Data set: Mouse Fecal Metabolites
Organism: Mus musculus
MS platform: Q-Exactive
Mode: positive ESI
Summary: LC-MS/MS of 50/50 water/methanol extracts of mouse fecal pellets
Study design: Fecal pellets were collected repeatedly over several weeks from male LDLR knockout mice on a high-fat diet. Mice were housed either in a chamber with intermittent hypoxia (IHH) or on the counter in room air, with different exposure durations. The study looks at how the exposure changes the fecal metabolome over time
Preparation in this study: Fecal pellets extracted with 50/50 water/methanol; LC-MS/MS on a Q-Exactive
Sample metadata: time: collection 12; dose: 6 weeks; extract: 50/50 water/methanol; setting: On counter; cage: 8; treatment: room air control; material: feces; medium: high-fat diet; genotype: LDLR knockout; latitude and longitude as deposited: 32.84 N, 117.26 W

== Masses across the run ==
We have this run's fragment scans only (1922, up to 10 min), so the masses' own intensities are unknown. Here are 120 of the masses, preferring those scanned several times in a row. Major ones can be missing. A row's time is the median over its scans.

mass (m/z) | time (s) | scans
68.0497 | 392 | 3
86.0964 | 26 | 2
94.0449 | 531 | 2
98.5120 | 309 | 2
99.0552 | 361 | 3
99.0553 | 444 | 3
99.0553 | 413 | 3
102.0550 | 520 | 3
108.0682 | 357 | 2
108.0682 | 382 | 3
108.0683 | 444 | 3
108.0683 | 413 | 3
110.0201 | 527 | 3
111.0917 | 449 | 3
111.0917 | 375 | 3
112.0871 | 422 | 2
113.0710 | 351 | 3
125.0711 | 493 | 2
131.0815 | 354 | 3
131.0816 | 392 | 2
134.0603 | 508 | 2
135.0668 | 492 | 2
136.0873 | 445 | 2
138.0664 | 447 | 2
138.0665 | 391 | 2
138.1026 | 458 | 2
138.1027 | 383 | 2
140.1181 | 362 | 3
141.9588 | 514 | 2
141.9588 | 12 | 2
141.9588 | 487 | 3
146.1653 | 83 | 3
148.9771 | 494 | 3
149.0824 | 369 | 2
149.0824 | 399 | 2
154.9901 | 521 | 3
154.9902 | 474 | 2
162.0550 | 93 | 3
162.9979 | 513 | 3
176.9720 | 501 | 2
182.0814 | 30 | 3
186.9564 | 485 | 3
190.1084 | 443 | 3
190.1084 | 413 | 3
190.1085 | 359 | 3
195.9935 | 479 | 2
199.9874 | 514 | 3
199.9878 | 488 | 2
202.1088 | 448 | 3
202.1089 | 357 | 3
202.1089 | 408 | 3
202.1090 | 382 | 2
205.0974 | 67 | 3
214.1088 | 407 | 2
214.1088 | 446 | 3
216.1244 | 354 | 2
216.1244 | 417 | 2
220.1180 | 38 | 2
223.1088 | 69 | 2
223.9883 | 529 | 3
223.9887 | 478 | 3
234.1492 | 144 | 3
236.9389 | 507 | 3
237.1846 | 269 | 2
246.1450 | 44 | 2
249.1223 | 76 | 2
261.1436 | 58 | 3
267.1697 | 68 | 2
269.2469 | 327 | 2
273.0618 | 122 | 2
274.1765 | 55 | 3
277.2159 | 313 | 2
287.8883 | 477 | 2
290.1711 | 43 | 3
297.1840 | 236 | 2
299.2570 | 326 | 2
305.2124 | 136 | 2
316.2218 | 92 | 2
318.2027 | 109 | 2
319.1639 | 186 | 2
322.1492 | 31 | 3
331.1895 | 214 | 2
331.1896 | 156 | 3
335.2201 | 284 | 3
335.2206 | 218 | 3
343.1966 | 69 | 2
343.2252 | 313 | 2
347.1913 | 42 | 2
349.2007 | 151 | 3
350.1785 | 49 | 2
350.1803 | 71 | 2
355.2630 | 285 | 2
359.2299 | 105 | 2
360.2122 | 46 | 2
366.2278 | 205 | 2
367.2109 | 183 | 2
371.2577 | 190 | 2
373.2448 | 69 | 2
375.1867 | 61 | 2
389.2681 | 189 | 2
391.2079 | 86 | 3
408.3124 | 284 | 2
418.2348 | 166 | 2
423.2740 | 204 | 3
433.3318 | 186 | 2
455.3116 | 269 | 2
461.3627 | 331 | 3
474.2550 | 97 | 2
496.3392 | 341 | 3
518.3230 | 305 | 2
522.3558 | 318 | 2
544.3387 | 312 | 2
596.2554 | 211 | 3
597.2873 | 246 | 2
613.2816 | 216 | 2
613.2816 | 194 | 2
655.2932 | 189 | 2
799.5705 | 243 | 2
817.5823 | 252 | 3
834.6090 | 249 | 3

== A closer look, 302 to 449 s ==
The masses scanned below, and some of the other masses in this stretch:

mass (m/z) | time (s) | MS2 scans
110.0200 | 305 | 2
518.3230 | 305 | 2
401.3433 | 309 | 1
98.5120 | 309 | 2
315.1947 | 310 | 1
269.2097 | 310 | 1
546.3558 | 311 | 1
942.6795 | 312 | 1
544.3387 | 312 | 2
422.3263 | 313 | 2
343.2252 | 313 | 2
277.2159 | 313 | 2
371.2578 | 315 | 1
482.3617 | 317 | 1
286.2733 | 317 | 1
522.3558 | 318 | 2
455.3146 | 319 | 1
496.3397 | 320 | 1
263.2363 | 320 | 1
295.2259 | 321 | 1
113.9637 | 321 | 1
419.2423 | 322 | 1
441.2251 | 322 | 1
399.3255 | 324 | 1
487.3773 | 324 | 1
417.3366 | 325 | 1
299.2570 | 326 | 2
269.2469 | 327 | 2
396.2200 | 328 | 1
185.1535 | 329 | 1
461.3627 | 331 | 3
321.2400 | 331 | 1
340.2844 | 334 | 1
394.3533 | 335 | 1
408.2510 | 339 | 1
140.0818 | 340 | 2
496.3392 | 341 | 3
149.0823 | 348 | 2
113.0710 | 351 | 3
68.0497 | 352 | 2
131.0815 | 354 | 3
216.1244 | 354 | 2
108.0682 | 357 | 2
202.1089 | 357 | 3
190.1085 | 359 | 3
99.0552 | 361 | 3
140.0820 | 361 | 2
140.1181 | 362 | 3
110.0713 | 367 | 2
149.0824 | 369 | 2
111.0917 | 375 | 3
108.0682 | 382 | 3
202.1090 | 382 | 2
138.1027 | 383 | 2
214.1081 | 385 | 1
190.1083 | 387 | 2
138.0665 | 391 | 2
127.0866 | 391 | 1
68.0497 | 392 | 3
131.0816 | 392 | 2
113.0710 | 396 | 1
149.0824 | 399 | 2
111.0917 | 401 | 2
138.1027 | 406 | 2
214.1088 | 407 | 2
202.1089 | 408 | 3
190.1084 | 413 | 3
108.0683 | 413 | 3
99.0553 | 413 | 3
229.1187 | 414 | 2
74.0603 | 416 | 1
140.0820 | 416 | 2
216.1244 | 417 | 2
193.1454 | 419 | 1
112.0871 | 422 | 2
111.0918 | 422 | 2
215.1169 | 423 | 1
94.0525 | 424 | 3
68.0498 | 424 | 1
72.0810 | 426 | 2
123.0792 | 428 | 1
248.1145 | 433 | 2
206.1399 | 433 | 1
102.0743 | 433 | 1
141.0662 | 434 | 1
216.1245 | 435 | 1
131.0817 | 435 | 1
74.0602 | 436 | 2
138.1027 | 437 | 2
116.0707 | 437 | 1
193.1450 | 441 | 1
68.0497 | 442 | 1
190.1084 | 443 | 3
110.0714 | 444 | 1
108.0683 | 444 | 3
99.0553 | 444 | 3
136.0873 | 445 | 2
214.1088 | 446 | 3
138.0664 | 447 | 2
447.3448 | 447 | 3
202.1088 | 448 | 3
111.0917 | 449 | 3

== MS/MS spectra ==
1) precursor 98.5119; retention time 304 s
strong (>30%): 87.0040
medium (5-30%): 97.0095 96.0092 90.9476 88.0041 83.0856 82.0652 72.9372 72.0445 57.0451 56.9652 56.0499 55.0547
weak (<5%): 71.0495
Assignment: Unassigned.

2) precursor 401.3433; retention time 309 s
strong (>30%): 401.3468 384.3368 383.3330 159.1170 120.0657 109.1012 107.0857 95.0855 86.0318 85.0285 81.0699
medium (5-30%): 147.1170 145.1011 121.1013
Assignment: Losses from the precursor: H2O to 383.3330. By mass alone: 159.1170 C12H15+, 147.1170 C11H15+, 145.1011 C11H13+, 121.1013 C9H13+, 120.0657 C4H10NO3+, 109.1012 C8H13+, 107.0857 C8H11+, 95.0855 C7H11+, 85.0285 C4H5O2+, 81.0699 C6H9+.

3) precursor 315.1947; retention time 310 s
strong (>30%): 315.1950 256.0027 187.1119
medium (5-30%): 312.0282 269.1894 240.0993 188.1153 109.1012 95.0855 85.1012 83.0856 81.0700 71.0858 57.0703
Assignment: Tentatively CC(C)c1ccc2c(c1)C(=O)CC1C(C)(C(=O)O)CCCC21C (C20H26O3, [M+H]+). Class: Prenol lipids.
Structure candidates for C20H26O3 [M+H]+, most likely first: CC(C)c1ccc2c(c1)C(=O)CC1C(C)(C(=O)O)CCCC21C, p=52% | CC(C)c1ccc2c(c1)C(=O)CC1C(C)(OC=O)CCCC21C, p=8% | CC(C)c1ccc2c(c1)C(=O)CC1(C)C(C(=O)O)CCCC21C, p=5% | something else, p=35%
Fragment ions: 57.0703 C4H9+ | 71.0858 C5H11+ | 81.0700 C6H9+ | 83.0856 C6H11+ | 85.1012 C6H13+ | 95.0855 C7H11+ | 109.1012 C8H13+ | 187.1119 C13H15O+ | 269.1894 C19H25O+ loss of CH2O2 | 315.1950 C20H27O3+ precursor

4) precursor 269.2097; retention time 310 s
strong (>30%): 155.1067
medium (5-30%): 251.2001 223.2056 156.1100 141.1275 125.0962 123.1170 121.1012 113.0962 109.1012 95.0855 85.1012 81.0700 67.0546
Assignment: A weak lead: FA 16:2;O, C16H28O3, [M+H]+.
Fragment ions: 67.0546 C5H7+ | 81.0700 C6H9+ | 85.1012 C6H13+ | 95.0855 C7H11+ | 109.1012 C8H13+ | 113.0962 C7H13O+ | 121.1012 C9H13+ | 123.1170 C9H15+ | 125.0962 C8H13O+ | 141.1275 C9H17O+ | 155.1067 C9H15O2+ | 223.2056 C15H27O+ loss of CH2O2 | 251.2001 C16H27O2+ loss of H2O

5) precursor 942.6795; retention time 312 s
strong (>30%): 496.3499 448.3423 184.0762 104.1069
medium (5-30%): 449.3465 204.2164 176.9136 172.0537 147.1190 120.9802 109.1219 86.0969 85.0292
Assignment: By mass alone: 104.1069 C5H14NO+, 86.0969 C5H12N+, 85.0292 C4H5O2+. Possible markers: 104.1069 (choline).

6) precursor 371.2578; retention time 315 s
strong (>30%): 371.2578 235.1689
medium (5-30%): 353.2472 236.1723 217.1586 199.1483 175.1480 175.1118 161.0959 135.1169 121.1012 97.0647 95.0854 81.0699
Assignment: Likely 3-oxochola-4,6-dien-24-oate, CC(CCC(=O)O)C1CCC2C3C=CC4=CC(=O)CCC4(C)C3CCC12C (C24H34O3, [M+H]+). Class: Steroids and steroid derivatives.
Structure candidates for C24H34O3 [M+H]+, most likely first: 3-oxochola-4,6-dien-24-oate, CC(CCC(=O)O)C1CCC2C3C=CC4=CC(=O)CCC4(C)C3CCC12C, p=86% | C=CCC1CC2=CC(=O)CCC2(C)C2CCC3(C)C(CC(=O)O)CCC3C12, p=3% | something else, p=11%
Fragment ions: 81.0699 C6H9+ | 95.0854 C7H11+ | 97.0647 C6H9O+ | 121.1012 C9H13+ | 135.1169 C10H15+ | 161.0959 C11H13O+ | 175.1118 C12H15O+ | 175.1480 C13H19+ | 199.1483 C15H19+ | 217.1586 C15H21O+ | 235.1689 C15H23O2+ | 353.2472 C24H33O2+ loss of H2O | 371.2578 C24H35O3+ precursor

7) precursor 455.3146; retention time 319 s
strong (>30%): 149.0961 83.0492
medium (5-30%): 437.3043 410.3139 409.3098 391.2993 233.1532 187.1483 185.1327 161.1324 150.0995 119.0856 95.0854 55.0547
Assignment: Likely formula C29H42O4 ([M+H]+, ion C29H43O4+).
Fragment ions: 55.0547 C4H7+ | 83.0492 C5H7O+ | 95.0854 C7H11+ | 119.0856 C9H11+ | 149.0961 C10H13O+ | 161.1324 C12H17+ | 185.1327 C14H17+ | 187.1483 C14H19+ | 233.1532 C15H21O2+ | 391.2993 C28H39O+ loss of CH2O2 + H2O | 409.3098 C28H41O2+ loss of CH2O2 | 437.3043 C29H41O3+ loss of H2O

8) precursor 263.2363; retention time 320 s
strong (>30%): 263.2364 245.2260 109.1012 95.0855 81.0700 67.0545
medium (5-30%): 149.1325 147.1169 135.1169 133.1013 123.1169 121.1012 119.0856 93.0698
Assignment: The ion is C18H31O+. Class: Fatty Acyls.
Fragment ions: 67.0545 C5H7+ | 81.0700 C6H9+ | 93.0698 C7H9+ | 95.0855 C7H11+ | 109.1012 C8H13+ | 119.0856 C9H11+ | 121.1012 C9H13+ | 123.1169 C9H15+ | 133.1013 C10H13+ | 135.1169 C10H15+ | 147.1169 C11H15+ | 149.1325 C11H17+ | 245.2260 C18H29+ loss of H2O | 263.2364 C18H31O+ precursor

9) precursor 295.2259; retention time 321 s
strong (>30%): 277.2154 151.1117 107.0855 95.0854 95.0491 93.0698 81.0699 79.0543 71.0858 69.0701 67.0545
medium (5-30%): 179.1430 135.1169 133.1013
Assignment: Likely formula C18H30O3 ([M+H]+, ion C18H31O3+). Class: Fatty Acyls.
Fragment ions: 67.0545 C5H7+ | 69.0701 C5H9+ | 71.0858 C5H11+ | 79.0543 C6H7+ | 81.0699 C6H9+ | 93.0698 C7H9+ | 95.0491 C6H7O+ | 95.0854 C7H11+ | 107.0855 C8H11+ | 133.1013 C10H13+ | 135.1169 C10H15+ | 151.1117 C10H15O+ | 179.1430 C12H19O+ | 277.2154 C18H29O2+ loss of H2O

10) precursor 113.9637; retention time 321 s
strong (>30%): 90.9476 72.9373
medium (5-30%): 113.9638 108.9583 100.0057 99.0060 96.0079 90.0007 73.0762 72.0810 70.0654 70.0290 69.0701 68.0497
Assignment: Probably not a sample metabolite as such: iron adduct ion, FeC2H4NO+. A better scan would help confirm this.

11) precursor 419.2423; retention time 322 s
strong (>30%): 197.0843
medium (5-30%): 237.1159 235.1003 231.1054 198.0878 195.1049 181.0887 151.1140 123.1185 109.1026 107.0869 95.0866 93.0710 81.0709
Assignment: The ion is C24H35O6+. A better scan would help confirm this. Much of the strong signal is not assigned to this ion.

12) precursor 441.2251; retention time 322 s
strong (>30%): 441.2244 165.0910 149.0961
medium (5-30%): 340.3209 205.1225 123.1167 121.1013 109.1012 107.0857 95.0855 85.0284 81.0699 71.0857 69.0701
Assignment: Best ion formula, uncertain: C24H34NaO6+. Another ion of the same compound would help confirm this.
Fragment ions: 69.0701 C5H9+ | 71.0857 C5H11+ | 81.0699 C6H9+ | 85.0284 C4H5O2+ | 95.0855 C7H11+ | 107.0857 C8H11+ | 109.1012 C8H13+ | 121.1013 C9H13+ | 123.1167 C9H15+ | 149.0961 C10H13O+ | 165.0910 C10H13O2+ | 205.1225 C13H17O2+ | 441.2244 C24H34NaO6+ precursor

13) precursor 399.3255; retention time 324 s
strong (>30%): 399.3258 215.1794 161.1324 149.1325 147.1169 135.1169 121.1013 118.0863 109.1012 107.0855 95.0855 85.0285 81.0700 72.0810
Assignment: The ion is C27H43O2+. Class: Steroids and steroid derivatives.
Structure candidates, most likely first: 3-hydroxy-5-cholestenoic acid, CC(CCCC(C)C1CCC2C3CC=C4CC(O)CCC4(C)C3CCC12C)C(=O)O as [M+H-H2O]+, p=11% | 3beta,7beta-Dihydroxy-5beta-cholestan-26-oic acid, CC(CCCC(C)C1CCC2C3C(O)CC4CC(O)CCC4(C)C3CCC12C)C(=O)O as [M+H-2H2O]+, p=8% | CC(CCC(O)C(C)C(=O)O)C1CCC2C3CCC4CC(O)CCC4(C)C3CCC12C as [M+H-2H2O]+, p=3% | something else, p=78%
Fragment ions: 81.0700 C6H9+ | 85.0285 C4H5O2+ | 95.0855 C7H11+ | 107.0855 C8H11+ | 109.1012 C8H13+ | 121.1013 C9H13+ | 135.1169 C10H15+ | 147.1169 C11H15+ | 149.1325 C11H17+ | 161.1324 C12H17+ | 215.1794 C16H23+ | 399.3258 C27H43O2+ precursor

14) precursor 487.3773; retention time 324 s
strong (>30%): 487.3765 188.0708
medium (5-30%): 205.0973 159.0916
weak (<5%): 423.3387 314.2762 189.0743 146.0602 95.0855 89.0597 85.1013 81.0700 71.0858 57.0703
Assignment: By mass alone: 159.0916 C10H11N2+, 95.0855 C7H11+, 89.0597 C4H9O2+, 85.1013 C6H13+, 81.0700 C6H9+, 71.0858 C5H11+, 57.0703 C4H9+. Possible markers: 159.0916 (tryptophan immonium).

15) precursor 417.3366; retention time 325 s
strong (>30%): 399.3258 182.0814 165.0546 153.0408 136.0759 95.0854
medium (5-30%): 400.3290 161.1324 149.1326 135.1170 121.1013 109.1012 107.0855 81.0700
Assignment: The ion is C27H45O3+. Class: Steroids and steroid derivatives.
Structure candidates, most likely first: Calcitriol, C=C1C(=CC=C2CCCC3(C)C2CCC3C(C)CCCC(C)(C)O)CC(O)CC1O as [M+H]+, p=7% | 3-hydroxy-5-cholestenoic acid, CC(CCCC(C)C1CCC2C3CC=C4CC(O)CCC4(C)C3CCC12C)C(=O)O as [M+H]+, p=6% | CC(CCC(O)C(C)C(=O)O)C1CCC2C3CCC4CC(O)CCC4(C)C3CCC12C as [M+H-H2O]+, p=3% | something else, p=84%
Fragment ions: 81.0700 C6H9+ | 95.0854 C7H11+ | 107.0855 C8H11+ | 109.1012 C8H13+ | 121.1013 C9H13+ | 135.1170 C10H15+ | 149.1326 C11H17+ | 161.1324 C12H17+ | 165.0546 C9H9O3+ | 399.3258 C27H43O2+ loss of H2O

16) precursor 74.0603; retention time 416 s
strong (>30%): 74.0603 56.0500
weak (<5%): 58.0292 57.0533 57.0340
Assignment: Likely formula C3H7NO ([M+H]+, ion C3H8NO+).
Structure candidates for C3H7NO [M+H]+, most likely first: Aminoacetone, CC(=O)CN, p=42% | Acetone oxime, CC(C)=NO, p=6% | N-Methylacetamide, CNC(C)=O, p=3% | 3-Aminopropanal, NCCC=O, p=3% | something else, p=46%
Fragment ions: 56.0500 C3H6N+ loss of H2O | 57.0340 C3H5O+ loss of NH3 | 58.0292 C2H4NO+ loss of CH4 | 74.0603 C3H8NO+ precursor

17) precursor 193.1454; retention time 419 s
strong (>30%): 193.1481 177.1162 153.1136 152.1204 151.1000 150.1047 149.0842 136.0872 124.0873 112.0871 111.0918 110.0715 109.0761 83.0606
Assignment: By mass alone: 111.0918 C6H11N2+, 109.0761 C6H9N2+, 83.0606 C4H7N2+.

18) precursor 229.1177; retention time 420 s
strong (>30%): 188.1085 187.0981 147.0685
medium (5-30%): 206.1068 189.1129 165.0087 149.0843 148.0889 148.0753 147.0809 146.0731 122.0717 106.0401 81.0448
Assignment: By mass alone: 81.0448 C4H5N2+.

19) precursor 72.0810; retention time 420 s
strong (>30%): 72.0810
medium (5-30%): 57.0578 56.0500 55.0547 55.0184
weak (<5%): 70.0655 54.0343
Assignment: Likely formula C4H9N ([M+H]+, ion C4H10N+).
Structure candidates for C4H9N [M+H]+, most likely first: Pyrrolidine, C1CCNC1, p=26% | 3-Buten-1-amine, C=CCCN, p=8% | cyclopropyl(methanidyl)azanium, [CH2-][NH2+]C1CC1, p=3% | something else, p=63%
Fragment ions: 55.0547 C4H7+ loss of NH3 | 56.0500 C3H6N+ loss of CH4 | 72.0810 C4H10N+ precursor

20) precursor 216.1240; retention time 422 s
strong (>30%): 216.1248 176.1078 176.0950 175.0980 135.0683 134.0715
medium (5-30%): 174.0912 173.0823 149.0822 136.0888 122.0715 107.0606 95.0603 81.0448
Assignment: Best ion formula, uncertain: C11H14N5+. This spectrum alone may not be enough to confirm it.
Fragment ions: 81.0448 C4H5N2+ | 95.0603 C5H7N2+ | 107.0606 C6H7N2+ | 122.0715 C6H8N3+ loss of C5H6N2 | 134.0715 C7H8N3+ loss of C4H6N2 | 149.0822 C7H9N4+ loss of C4H5N | 173.0823 C9H9N4+ loss of C2H5N | 175.0980 C9H11N4+ loss of C2H3N | 216.1248 C11H14N5+ precursor

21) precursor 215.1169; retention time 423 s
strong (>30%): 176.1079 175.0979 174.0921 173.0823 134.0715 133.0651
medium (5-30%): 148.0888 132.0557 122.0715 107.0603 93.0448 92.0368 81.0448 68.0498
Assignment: By mass alone: 107.0603 C6H7N2+, 93.0448 C5H5N2+, 81.0448 C4H5N2+, 68.0498 C4H6N+.

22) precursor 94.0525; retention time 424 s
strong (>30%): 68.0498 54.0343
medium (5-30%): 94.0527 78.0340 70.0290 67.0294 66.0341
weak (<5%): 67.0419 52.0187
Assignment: By mass alone: 78.0340 C5H4N+, 67.0294 C3H3N2+, 66.0341 C4H4N+, 54.0343 C3H4N+.

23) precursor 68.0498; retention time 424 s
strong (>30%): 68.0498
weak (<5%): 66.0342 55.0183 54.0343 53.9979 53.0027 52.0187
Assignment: Likely formula C4H5N ([M+H]+, ion C4H6N+).

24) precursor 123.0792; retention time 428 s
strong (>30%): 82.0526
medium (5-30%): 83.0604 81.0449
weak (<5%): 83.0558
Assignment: By mass alone: 83.0604 C4H7N2+, 81.0449 C4H5N2+.

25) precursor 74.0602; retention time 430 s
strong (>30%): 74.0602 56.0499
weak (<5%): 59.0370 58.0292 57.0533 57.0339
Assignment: Likely formula C3H7NO ([M+H]+, ion C3H8NO+).
Structure candidates for C3H7NO [M+H]+, most likely first: Aminoacetone, CC(=O)CN, p=42% | Acetone oxime, CC(C)=NO, p=6% | N-Methylacetamide, CNC(C)=O, p=3% | 3-Aminopropanal, NCCC=O, p=3% | something else, p=46%
Fragment ions: 56.0499 C3H6N+ loss of H2O | 57.0339 C3H5O+ loss of NH3 | 58.0292 C2H4NO+ loss of CH4 | 74.0602 C3H8NO+ precursor

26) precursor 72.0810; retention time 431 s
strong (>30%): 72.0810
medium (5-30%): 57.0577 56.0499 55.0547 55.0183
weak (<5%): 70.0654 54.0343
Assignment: Likely formula C4H9N ([M+H]+, ion C4H10N+).
Structure candidates for C4H9N [M+H]+, most likely first: Pyrrolidine, C1CCNC1, p=43% | 3-Buten-1-amine, C=CCCN, p=8% | cyclopropyl(methanidyl)azanium, [CH2-][NH2+]C1CC1, p=3% | something else, p=46%
Fragment ions: 55.0547 C4H7+ loss of NH3 | 56.0499 C3H6N+ loss of CH4 | 72.0810 C4H10N+ precursor

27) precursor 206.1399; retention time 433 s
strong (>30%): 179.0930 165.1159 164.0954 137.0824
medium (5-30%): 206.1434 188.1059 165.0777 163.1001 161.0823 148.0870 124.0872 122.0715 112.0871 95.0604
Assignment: Best ion formula, uncertain: C10H16N5+.
Fragment ions: 95.0604 C5H7N2+ | 112.0871 C5H10N3+ loss of C5H6N2 | 122.0715 C6H8N3+ loss of C4H8N2 | 124.0872 C6H10N3+ loss of C4H6N2 | 137.0824 C6H9N4+ loss of C4H7N | 148.0870 C8H10N3+ loss of C2H6N2 | 161.0823 C8H9N4+ loss of C2H7N | 188.1059 C10H12N4+•

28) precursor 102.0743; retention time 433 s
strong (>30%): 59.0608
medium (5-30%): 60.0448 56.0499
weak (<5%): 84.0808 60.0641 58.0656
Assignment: Best ion formula, uncertain: C4H9N2O+. The selected precursor is its M+1 isotope peak.

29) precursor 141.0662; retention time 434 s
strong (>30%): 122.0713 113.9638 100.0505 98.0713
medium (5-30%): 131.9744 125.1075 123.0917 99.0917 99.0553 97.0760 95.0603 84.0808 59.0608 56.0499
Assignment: Likely formula C6H8N2O2 ([M+H]+, ion C6H9N2O2+). Much of the strong signal is not assigned to this ion.

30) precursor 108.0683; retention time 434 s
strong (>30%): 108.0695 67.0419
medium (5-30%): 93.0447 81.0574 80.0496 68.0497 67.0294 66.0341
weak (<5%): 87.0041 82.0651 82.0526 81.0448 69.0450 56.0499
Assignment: Losses from the precursor: HCN to 81.0574. By mass alone: 93.0447 C5H5N2+, 81.0448 C4H5N2+, 80.0496 C5H6N+, 69.0450 C3H5N2+, 68.0497 C4H6N+, 67.0294 C3H3N2+, 66.0341 C4H4N+.

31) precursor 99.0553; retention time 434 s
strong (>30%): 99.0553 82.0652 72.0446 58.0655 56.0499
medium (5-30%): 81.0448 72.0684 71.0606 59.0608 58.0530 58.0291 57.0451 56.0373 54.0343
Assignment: Likely formula C4H6N2O ([M+H]+, ion C4H7N2O+).
Fragment ions: 54.0343 C3H4N+ loss of CH3NO | 56.0499 C3H6N+ loss of HNCO | 57.0451 C2H5N2+ loss of C2H2O | 58.0291 C2H4NO+ loss of C2H3N | 71.0606 C3H7N2+ loss of CO | 72.0446 C3H6NO+ loss of HCN | 81.0448 C4H5N2+ loss of H2O | 99.0553 C4H7N2O+ precursor

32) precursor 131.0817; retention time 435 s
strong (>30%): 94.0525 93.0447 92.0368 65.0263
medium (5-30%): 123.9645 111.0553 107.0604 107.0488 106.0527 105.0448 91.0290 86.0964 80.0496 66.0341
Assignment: Best ion formula, uncertain: C5H11N2O2+.

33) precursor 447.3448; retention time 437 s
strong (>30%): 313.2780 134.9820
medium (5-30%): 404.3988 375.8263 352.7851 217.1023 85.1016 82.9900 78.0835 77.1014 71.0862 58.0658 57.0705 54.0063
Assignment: Best ion formula, uncertain: C26H48NaO4+. This spectrum alone may not be enough to confirm it.

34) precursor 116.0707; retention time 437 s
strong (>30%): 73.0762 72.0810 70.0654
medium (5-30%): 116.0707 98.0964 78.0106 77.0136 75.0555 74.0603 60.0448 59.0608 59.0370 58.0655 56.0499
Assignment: Likely Proline, O=C(O)C1CCCN1 (C5H9NO2, [M+H]+). Class: Carboxylic acids and derivatives.
Structure candidates for C5H9NO2 [M+H]+, most likely first: Proline, O=C(O)C1CCCN1, p=71% | 2-(prop-1-enylamino)acetic acid, CC=CNCC(=O)O, p=5% | something else, p=24%
Fragment ions: 56.0499 C3H6N+ loss of C2H4O2 | 58.0655 C3H8N+ loss of C2H2O2 | 60.0448 C2H6NO+ loss of C3H4O | 70.0654 C4H8N+ pyrrolinium (proline/pyrrolidine immonium) | 72.0810 C4H10N+ loss of CO2 | 74.0603 C3H8NO+ loss of C2H2O | 116.0707 C5H10NO2+ precursor

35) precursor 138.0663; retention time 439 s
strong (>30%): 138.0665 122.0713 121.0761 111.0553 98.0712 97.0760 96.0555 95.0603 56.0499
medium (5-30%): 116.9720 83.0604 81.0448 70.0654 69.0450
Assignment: Best ion formula, uncertain: C6H8N3O+.
Fragment ions: 56.0499 C3H6N+ loss of C3H2N2O | 69.0450 C3H5N2+ loss of C3H3NO | 70.0654 C4H8N+ loss of C2N2O | 81.0448 C4H5N2+ loss of C2H3NO | 83.0604 C4H7N2+ loss of C2HNO | 95.0603 C5H7N2+ loss of HNCO | 96.0555 C4H6N3+ loss of C2H2O | 111.0553 C5H7N2O+ loss of HCN | 138.0665 C6H8N3O+ precursor

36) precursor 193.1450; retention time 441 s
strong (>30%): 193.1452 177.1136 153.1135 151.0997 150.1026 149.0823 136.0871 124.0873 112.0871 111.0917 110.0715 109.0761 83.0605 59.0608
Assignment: Best ion formula, uncertain: C10H17N4+. This spectrum alone may not be enough to confirm it.
Fragment ions: 59.0608 C2H7N2+ | 83.0605 C4H7N2+ | 109.0761 C6H9N2+ loss of C4H8N2 | 110.0715 C5H8N3+ loss of C5H9N | 111.0917 C6H11N2+ loss of C4H6N2 | 112.0871 C5H10N3+ loss of C5H7N | 124.0873 C6H10N3+ loss of C4H7N | 136.0871 C7H10N3+ loss of C3H7N | 149.0823 C7H9N4+ loss of C3H8 | 150.1026 C8H12N3+ loss of C2H5N | 153.1135 C7H13N4+ loss of C3H4 | 193.1452 C10H17N4+ precursor

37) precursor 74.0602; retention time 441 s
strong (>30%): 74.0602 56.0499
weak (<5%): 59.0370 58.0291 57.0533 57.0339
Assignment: Likely formula C3H7NO ([M+H]+, ion C3H8NO+).
Structure candidates for C3H7NO [M+H]+, most likely first: Aminoacetone, CC(=O)CN, p=42% | Acetone oxime, CC(C)=NO, p=6% | N-Methylacetamide, CNC(C)=O, p=3% | 3-Aminopropanal, NCCC=O, p=3% | something else, p=46%
Fragment ions: 56.0499 C3H6N+ loss of H2O | 57.0339 C3H5O+ loss of NH3 | 74.0602 C3H8NO+ precursor

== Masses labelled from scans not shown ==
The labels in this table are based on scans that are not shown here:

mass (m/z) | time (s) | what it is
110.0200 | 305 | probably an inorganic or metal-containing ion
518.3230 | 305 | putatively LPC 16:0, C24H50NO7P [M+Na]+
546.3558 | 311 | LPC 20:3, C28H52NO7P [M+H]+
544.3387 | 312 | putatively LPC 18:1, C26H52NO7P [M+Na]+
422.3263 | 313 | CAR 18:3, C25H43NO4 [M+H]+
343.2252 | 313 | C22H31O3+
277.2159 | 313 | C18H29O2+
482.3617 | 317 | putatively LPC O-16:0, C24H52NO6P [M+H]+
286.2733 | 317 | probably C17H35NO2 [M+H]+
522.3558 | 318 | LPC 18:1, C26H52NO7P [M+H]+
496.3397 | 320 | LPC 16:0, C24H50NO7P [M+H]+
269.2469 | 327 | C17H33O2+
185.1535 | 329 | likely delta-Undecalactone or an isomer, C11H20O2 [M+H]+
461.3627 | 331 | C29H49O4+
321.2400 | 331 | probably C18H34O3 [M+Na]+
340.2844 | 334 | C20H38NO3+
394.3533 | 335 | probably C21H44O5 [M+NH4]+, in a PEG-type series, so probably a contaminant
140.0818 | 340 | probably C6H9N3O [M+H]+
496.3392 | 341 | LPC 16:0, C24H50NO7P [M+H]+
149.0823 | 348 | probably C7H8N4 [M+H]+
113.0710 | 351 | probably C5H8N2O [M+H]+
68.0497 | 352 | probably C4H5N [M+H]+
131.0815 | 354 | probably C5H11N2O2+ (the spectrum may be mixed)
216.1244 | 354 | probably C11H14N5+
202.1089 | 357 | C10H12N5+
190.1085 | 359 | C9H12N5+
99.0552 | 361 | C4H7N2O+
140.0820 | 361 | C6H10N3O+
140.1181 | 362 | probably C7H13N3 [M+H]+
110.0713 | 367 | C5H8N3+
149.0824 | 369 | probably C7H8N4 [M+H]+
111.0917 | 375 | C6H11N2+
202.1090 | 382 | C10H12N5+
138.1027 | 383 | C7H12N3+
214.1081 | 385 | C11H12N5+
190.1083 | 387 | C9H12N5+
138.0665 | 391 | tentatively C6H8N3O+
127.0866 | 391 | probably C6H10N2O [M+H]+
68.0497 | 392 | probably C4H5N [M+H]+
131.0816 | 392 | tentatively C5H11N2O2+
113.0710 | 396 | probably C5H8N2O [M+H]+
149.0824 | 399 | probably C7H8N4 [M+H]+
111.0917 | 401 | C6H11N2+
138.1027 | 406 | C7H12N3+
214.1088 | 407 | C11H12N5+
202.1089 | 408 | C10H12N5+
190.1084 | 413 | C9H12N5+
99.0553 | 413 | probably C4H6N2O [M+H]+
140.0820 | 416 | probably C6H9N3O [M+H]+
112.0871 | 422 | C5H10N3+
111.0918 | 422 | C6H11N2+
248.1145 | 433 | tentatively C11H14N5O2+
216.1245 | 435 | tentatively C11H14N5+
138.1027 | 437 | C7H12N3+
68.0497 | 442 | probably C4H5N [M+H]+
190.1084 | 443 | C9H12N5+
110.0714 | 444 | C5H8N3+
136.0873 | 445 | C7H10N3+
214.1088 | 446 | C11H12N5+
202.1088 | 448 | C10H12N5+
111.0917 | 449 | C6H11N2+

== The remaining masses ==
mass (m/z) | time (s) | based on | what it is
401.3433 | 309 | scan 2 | unlabelled
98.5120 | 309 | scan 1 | unlabelled
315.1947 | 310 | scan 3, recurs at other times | tentatively CC(C)c1ccc2c(c1)C(=O)CC1C(C)(C(=O)O)CCCC21C, C20H26O3 [M+H]+ (perhaps background, or a peak's tail)
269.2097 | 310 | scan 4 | tentatively FA 16:2;O, C16H28O3 [M+H]+
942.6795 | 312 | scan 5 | unlabelled
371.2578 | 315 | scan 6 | likely 3-oxochola-4,6-dien-24-oate, C24H34O3 [M+H]+
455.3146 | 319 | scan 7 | probably C29H42O4 [M+H]+
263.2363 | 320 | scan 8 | C18H31O+
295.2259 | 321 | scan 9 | probably C18H30O3 [M+H]+
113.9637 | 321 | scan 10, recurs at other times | probably an iron adduct ion (perhaps background, or a peak's tail)
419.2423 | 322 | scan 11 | probably C24H35O6+ (the spectrum may be mixed)
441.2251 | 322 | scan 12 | tentatively C24H34NaO6+
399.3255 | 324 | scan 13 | C27H43O2+
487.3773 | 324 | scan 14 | unlabelled
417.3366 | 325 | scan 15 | C27H45O3+
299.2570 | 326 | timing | probably [M+H]+ of the molecule that gives 321.2400 (C18H34O3)
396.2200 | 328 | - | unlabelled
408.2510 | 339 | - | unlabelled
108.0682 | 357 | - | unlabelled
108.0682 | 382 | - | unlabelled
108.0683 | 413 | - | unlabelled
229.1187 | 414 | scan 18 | unlabelled
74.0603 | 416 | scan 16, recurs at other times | probably C3H7NO [M+H]+ (perhaps background, or a peak's tail)
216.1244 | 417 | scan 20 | tentatively C11H14N5+
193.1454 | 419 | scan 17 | unlabelled
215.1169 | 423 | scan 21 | unlabelled
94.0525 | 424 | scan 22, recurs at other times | unlabelled (perhaps background, or a peak's tail)
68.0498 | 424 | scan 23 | probably C4H5N [M+H]+
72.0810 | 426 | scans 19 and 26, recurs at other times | probably C4H9N [M+H]+ (perhaps background, or a peak's tail)
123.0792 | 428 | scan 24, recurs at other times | unlabelled (perhaps background, or a peak's tail)
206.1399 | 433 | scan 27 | tentatively C10H16N5+
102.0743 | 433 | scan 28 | perhaps an isotope peak of C4H9N2O+
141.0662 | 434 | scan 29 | probably C6H8N2O2 [M+H]+ (the spectrum may be mixed)
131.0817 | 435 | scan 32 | tentatively C5H11N2O2+
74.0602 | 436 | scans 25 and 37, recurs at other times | probably C3H7NO [M+H]+ (perhaps background, or a peak's tail)
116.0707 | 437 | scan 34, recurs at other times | likely Proline, C5H9NO2 [M+H]+ (perhaps background, or a peak's tail)
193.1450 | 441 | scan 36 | tentatively C10H17N4+
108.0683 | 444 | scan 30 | unlabelled
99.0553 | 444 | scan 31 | probably C4H6N2O [M+H]+
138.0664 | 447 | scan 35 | tentatively C6H8N3O+
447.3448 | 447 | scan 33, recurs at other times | tentatively C26H48NaO4+ (perhaps background, or a peak's tail)

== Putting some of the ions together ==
- At 331 s, 2 masses probably come from one molecule, C18H34O3: 321.2400 [M+Na]+ and 299.2570 [M+H]+.